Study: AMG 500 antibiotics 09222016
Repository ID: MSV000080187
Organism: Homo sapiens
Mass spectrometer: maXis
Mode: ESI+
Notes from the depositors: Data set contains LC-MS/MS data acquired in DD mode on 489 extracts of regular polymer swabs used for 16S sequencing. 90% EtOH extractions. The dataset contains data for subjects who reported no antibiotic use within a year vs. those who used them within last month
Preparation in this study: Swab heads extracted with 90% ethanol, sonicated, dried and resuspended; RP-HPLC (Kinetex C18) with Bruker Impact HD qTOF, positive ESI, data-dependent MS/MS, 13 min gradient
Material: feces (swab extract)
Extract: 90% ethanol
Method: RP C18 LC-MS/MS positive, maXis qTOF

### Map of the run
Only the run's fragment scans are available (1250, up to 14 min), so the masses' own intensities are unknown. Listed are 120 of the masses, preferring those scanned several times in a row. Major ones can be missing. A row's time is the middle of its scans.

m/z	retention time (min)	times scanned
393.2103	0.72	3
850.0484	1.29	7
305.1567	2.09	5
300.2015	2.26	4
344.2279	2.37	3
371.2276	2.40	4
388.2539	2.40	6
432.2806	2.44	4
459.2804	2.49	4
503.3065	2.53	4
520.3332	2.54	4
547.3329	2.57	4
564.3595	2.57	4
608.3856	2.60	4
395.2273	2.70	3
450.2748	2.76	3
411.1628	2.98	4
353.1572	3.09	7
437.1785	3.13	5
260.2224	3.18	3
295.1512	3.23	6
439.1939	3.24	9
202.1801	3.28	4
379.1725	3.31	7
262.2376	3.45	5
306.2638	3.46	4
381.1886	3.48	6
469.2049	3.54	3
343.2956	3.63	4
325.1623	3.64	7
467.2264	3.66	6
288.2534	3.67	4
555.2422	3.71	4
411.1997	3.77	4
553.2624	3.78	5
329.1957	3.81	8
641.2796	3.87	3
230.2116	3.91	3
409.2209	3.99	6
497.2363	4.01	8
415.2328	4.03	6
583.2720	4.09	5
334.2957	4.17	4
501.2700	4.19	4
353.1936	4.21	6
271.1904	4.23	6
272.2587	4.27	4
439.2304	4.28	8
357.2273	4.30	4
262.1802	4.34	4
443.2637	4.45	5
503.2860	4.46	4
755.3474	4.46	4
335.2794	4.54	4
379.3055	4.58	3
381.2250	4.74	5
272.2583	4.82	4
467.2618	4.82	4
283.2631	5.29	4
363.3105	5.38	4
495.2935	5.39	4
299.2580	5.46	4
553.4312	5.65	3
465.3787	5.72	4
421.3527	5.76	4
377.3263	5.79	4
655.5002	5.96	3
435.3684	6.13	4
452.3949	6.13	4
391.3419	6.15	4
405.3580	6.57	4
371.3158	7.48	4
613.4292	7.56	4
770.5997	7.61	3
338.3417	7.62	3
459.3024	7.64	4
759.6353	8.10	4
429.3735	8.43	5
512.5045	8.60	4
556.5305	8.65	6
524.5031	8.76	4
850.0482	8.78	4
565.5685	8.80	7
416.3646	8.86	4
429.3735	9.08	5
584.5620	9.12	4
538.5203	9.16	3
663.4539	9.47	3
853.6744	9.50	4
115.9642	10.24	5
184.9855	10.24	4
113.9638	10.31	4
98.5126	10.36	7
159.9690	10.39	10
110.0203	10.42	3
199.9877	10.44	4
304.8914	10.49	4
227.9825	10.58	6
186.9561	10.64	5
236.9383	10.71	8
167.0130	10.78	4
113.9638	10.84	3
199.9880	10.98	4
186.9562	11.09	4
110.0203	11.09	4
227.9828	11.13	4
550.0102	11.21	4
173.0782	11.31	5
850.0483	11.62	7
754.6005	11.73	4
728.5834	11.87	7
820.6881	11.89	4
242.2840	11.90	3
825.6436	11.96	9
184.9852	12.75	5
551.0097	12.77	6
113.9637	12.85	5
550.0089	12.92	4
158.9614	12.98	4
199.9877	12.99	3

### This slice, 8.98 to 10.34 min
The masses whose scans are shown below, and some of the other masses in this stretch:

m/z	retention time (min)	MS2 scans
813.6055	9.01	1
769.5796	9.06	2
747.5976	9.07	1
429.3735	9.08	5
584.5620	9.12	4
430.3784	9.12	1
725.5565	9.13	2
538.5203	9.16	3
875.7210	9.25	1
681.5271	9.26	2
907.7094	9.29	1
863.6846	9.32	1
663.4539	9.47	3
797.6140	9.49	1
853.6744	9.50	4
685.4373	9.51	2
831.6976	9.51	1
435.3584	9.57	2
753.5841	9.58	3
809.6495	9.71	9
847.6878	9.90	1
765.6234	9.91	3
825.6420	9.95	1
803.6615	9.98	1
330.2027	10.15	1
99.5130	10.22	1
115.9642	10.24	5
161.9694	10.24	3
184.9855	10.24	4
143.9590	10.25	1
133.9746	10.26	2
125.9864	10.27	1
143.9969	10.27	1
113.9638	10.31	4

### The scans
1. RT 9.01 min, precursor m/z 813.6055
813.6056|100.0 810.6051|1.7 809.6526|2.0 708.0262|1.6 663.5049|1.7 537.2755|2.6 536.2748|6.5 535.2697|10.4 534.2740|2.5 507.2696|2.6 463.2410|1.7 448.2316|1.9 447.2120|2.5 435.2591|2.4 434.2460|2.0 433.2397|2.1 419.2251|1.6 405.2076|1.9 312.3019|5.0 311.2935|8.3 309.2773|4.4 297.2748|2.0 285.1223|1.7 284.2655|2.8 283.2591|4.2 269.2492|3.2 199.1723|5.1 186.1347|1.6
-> Unknown.

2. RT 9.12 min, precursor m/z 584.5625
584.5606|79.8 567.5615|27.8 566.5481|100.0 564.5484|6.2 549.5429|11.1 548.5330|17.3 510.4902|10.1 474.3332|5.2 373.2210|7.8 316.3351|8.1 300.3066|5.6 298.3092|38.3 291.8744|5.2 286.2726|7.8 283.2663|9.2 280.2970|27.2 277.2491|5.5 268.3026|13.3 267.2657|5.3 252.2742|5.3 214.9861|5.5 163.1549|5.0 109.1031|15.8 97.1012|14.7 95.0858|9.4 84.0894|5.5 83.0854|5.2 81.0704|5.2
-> Likely formula C36H73NO4 ([M+H]+, ion C36H74NO4+). Estimated probability 0.94. Class: Sphingolipids.
Annotated peaks: 584.5606: C36H74NO4+ (precursor); 566.5481: C36H72NO3+ (loss of H2O); 510.4902: C32H64NO3+ (loss of C4H10O); 298.3092: C19H40NO+; 286.2726: C17H36NO2+; 97.1012: C7H13+; 95.0858: C7H11+; 83.0854: C6H11+; 81.0704: C6H9+

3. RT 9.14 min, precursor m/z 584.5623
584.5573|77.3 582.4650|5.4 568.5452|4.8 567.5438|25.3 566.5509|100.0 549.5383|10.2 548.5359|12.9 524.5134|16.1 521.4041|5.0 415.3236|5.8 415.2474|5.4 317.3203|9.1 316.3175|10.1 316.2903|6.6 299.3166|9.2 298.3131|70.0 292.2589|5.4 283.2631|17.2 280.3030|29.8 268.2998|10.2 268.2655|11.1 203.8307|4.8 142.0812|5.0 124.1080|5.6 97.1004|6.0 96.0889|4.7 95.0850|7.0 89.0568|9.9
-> Likely formula C36H73NO4 ([M+H]+, ion C36H74NO4+).

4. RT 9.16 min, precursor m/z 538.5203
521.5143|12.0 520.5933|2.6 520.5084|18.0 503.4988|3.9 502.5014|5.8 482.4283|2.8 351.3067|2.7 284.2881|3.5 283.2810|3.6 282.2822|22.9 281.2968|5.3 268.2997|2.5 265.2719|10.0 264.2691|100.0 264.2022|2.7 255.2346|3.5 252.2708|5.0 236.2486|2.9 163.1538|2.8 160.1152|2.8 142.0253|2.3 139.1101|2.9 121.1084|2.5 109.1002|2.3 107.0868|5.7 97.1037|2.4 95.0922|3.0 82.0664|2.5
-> Probably Cer 34:1;O2, C34H67NO3, as [M+H]+. A better scan would help confirm this. Estimated probability 0.70.
Annotated peaks: 520.5084: C34H66NO2+ (loss of H2O); 264.2691: C18H34N+

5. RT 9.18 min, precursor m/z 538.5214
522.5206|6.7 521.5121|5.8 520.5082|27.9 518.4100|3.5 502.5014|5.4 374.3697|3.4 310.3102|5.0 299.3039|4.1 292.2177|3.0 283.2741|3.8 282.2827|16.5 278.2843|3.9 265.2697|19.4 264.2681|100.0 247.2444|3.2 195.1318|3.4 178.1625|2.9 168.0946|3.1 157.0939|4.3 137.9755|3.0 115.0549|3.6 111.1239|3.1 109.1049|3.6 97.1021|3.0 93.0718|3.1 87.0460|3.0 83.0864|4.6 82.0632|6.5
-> Probably Cer 34:1;O2, C34H67NO3, as [M+H]+. Estimated probability 0.75.
Annotated peaks: 520.5082: C34H66NO2+ (loss of H2O); 310.3102: C20H40NO+; 264.2681: C18H34N+; 83.0864: C6H11+

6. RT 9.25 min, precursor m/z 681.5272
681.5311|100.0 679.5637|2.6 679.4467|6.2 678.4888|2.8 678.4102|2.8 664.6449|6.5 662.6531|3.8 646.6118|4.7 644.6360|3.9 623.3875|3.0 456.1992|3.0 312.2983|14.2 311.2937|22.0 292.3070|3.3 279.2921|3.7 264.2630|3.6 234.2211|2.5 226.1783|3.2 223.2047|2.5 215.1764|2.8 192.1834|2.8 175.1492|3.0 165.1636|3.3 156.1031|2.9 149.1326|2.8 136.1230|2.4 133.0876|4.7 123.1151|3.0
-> Low-mass fragments fit 165.1636 C12H21+, 149.1326 C11H17+.

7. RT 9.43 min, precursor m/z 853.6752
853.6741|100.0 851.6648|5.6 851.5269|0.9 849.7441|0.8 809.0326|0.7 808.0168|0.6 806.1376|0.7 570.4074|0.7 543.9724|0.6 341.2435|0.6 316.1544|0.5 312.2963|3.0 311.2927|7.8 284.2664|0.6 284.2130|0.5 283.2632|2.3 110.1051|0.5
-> Best ion formula, uncertain: C48H94NaO10+. Another ion of the same compound would help confirm this.

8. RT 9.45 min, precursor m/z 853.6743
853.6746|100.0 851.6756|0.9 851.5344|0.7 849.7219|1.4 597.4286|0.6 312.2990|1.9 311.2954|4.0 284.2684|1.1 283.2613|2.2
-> Best ion formula, uncertain: C48H94NaO10+. Another ion of the same compound would help confirm this.

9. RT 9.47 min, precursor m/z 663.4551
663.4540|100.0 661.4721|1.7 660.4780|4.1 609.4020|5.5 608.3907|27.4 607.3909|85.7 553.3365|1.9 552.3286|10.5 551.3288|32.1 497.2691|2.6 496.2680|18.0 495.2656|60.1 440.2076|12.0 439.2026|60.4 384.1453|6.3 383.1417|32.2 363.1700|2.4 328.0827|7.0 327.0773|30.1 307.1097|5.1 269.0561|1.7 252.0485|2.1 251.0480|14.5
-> Neutral formula C42H63O4P ([M+H]+); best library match Tris(2,4-di-tert-butylphenyl)phosphate, SMILES CC(C)(C)c1ccc(OP(=O)(Oc2ccc(C(C)(C)C)cc2C(C)(C)C)Oc2ccc(C(C)(C)C)cc2C(C)(C)C)c(C(C)(C)C)c1. Stereochemistry is not determined.
Annotated peaks: 663.4540: C42H64O4P+ (precursor); 607.3909: C38H56O4P+ (loss of C4H8); 551.3288: C34H48O4P+; 495.2656: C30H40O4P+; 439.2026: C26H32O4P+; 383.1417: C22H24O4P+; 327.0773: C18H16O4P+

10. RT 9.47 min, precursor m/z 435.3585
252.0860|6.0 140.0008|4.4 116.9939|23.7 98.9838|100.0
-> [M+H]+ of C24H51O4P; a weak lead is Tris(2-ethylhexyl)phosphate, CCCCC(CC)COP(=O)(OCC(CC)CCCC)OCC(CC)CCCC or something close to it. Estimated probability 0.64.
Chance of each structure for C24H51O4P [M+H]+: Tris(2-ethylhexyl)phosphate, CCCCC(CC)COP(=O)(OCC(CC)CCCC)OCC(CC)CCCC: 0.49; didodecyl hydrogen phosphate, CCCCCCCCCCCCOP(=O)(O)OCCCCCCCCCCCC: 0.04; trioctyl phosphate, CCCCCCCCOP(=O)(OCCCCCCCC)OCCCCCCCC: 0.04; none of these: 0.43
Annotated peaks: 98.9838: H4O4P+

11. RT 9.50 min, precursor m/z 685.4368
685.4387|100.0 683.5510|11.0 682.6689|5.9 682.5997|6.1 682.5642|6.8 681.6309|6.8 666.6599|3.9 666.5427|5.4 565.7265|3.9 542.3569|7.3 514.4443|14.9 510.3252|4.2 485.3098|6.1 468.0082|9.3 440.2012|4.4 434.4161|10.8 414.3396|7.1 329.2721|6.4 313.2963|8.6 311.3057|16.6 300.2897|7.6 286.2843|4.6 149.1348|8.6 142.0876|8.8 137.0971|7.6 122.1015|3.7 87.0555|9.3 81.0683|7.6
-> Comes out with scan 9, and the two masses fit one molecule, C42H63O4P, as [M+H]+ there and [M+Na]+ here. The ion is then C42H63NaO4P+.

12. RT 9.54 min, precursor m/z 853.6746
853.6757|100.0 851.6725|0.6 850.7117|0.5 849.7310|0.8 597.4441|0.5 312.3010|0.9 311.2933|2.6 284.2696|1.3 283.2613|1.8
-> Best ion formula, uncertain: C48H94NaO10+. Another ion of the same compound would help confirm this. Estimated probability 0.65.
Annotated peaks: 311.2933: C20H39O2+; 283.2613: C18H35O2+

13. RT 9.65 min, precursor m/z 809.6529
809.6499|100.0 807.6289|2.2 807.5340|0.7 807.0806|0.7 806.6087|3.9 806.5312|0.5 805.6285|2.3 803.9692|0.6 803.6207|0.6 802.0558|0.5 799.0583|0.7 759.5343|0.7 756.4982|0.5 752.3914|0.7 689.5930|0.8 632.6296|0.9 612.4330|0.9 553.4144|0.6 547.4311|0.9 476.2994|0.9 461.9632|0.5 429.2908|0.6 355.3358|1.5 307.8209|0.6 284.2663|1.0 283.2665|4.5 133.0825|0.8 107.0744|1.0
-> Best ion formula, uncertain: C46H90NaO9+. Another ion of the same compound would help confirm this.

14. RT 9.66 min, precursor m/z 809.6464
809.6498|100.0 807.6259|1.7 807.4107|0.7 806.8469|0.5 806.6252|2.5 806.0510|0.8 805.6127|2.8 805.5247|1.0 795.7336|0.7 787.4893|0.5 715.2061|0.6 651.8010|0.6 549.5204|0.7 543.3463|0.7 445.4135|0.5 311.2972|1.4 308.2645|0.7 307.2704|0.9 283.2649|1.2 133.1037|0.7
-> Best ion formula, uncertain: C46H90NaO9+. Another ion of the same compound would help confirm this.

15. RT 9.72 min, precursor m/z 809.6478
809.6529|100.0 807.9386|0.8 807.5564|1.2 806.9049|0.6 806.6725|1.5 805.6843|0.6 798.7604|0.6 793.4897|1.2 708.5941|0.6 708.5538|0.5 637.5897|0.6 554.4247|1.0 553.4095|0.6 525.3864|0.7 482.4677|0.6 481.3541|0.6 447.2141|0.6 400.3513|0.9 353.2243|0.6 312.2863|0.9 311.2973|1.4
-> Best ion formula, uncertain: C46H90NaO9+. Another ion of the same compound would help confirm this.

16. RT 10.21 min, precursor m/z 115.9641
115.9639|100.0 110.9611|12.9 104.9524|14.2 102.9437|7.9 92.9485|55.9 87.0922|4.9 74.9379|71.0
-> Likely inorganic or metal-containing ion. Estimated probability 0.80.

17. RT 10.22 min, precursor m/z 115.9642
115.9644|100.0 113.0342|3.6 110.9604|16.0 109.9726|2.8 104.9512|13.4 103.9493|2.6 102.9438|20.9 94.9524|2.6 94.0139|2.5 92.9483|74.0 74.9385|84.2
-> Likely inorganic or metal-containing ion. Estimated probability 0.80.

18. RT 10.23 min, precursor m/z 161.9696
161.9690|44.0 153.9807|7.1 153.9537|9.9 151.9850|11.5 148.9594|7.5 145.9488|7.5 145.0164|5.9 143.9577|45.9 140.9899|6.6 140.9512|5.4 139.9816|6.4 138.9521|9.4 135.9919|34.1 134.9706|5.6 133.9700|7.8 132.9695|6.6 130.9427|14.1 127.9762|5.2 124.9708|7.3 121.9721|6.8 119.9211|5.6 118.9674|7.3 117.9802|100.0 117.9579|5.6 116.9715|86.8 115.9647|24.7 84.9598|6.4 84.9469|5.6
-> Likely inorganic or metal-containing ion. Estimated probability 0.80.

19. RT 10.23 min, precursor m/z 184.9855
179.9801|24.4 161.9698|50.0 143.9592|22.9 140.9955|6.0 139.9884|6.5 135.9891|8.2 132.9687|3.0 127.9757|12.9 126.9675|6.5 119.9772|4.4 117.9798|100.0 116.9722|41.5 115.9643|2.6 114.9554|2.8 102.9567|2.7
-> Likely inorganic or metal-containing ion. Estimated probability 0.80.

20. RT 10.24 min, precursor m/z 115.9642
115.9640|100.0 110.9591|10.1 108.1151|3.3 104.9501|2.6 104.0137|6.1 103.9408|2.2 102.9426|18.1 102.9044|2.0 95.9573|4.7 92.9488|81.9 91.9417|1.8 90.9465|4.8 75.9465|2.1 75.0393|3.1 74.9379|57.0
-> Likely inorganic or metal-containing ion. Estimated probability 0.80.

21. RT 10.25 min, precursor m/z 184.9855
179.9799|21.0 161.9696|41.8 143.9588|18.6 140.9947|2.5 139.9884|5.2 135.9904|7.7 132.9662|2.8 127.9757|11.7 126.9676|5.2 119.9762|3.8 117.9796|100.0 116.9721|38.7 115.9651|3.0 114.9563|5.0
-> Likely inorganic or metal-containing ion. Estimated probability 0.80.

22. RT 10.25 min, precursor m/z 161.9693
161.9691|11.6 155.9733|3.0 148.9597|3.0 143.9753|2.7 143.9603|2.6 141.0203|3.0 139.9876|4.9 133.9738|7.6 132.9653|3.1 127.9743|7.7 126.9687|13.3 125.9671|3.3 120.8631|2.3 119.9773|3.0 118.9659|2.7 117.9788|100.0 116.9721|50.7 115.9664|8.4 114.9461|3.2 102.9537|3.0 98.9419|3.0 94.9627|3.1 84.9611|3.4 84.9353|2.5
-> Likely inorganic or metal-containing ion. Estimated probability 0.80.

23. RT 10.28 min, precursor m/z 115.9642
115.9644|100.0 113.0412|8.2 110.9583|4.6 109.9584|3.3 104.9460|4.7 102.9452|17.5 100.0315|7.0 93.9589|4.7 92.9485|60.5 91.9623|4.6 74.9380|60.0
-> Likely inorganic or metal-containing ion. Estimated probability 0.80.

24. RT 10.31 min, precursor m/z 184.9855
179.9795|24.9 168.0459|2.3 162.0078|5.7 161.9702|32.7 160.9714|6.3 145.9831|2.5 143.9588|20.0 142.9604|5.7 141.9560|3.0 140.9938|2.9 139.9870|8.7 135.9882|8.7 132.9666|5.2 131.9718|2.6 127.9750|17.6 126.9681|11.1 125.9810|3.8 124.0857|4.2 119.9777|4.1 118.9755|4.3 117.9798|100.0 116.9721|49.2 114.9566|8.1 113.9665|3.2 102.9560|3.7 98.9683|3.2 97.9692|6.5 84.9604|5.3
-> Likely inorganic or metal-containing ion. Estimated probability 0.80.

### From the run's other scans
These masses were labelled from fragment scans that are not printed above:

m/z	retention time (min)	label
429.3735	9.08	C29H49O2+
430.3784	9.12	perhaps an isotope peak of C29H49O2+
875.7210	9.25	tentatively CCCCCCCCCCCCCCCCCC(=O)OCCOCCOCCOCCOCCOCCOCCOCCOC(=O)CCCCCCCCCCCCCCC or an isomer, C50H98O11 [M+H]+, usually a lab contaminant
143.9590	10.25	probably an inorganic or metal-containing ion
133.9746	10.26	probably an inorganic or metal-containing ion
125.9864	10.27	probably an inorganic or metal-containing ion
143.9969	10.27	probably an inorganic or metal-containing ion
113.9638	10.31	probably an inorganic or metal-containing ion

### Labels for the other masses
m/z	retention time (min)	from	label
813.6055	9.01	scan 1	unknown
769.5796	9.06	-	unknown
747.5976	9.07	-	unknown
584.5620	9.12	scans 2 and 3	probably C36H73NO4 [M+H]+
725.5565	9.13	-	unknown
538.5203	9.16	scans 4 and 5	likely Cer 34:1;O2, C34H67NO3 [M+H]+
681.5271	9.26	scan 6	unknown
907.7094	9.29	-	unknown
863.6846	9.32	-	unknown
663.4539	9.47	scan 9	putatively Tris(2,4-di-tert-butylphenyl)phosphate, C42H63O4P [M+H]+, usually a lab contaminant
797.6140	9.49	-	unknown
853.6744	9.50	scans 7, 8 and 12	tentatively C48H94NaO10+
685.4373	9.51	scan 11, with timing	probably [M+Na]+ of the molecule that gives 663.4539 (putatively Tris(2,4-di-tert-butylphenyl)phosphate), usually a lab contaminant
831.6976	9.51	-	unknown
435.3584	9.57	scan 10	tentatively Tris(2-ethylhexyl)phosphate or an isomer, C24H51O4P [M+H]+, usually a lab contaminant
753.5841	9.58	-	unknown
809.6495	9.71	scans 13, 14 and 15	tentatively C46H90NaO9+
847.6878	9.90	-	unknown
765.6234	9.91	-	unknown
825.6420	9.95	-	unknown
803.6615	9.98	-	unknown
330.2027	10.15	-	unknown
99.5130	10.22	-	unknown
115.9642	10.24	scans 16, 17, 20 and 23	probably an inorganic or metal-containing ion
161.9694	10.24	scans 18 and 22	probably an inorganic or metal-containing ion
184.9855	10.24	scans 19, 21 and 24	probably an inorganic or metal-containing ion

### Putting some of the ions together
- At 9.47 min, 2 masses probably come from one molecule, putatively Tris(2,4-di-tert-butylphenyl)phosphate (C42H63O4P), usually a lab contaminant: 663.4539 [M+H]+ and 685.4373 [M+Na]+.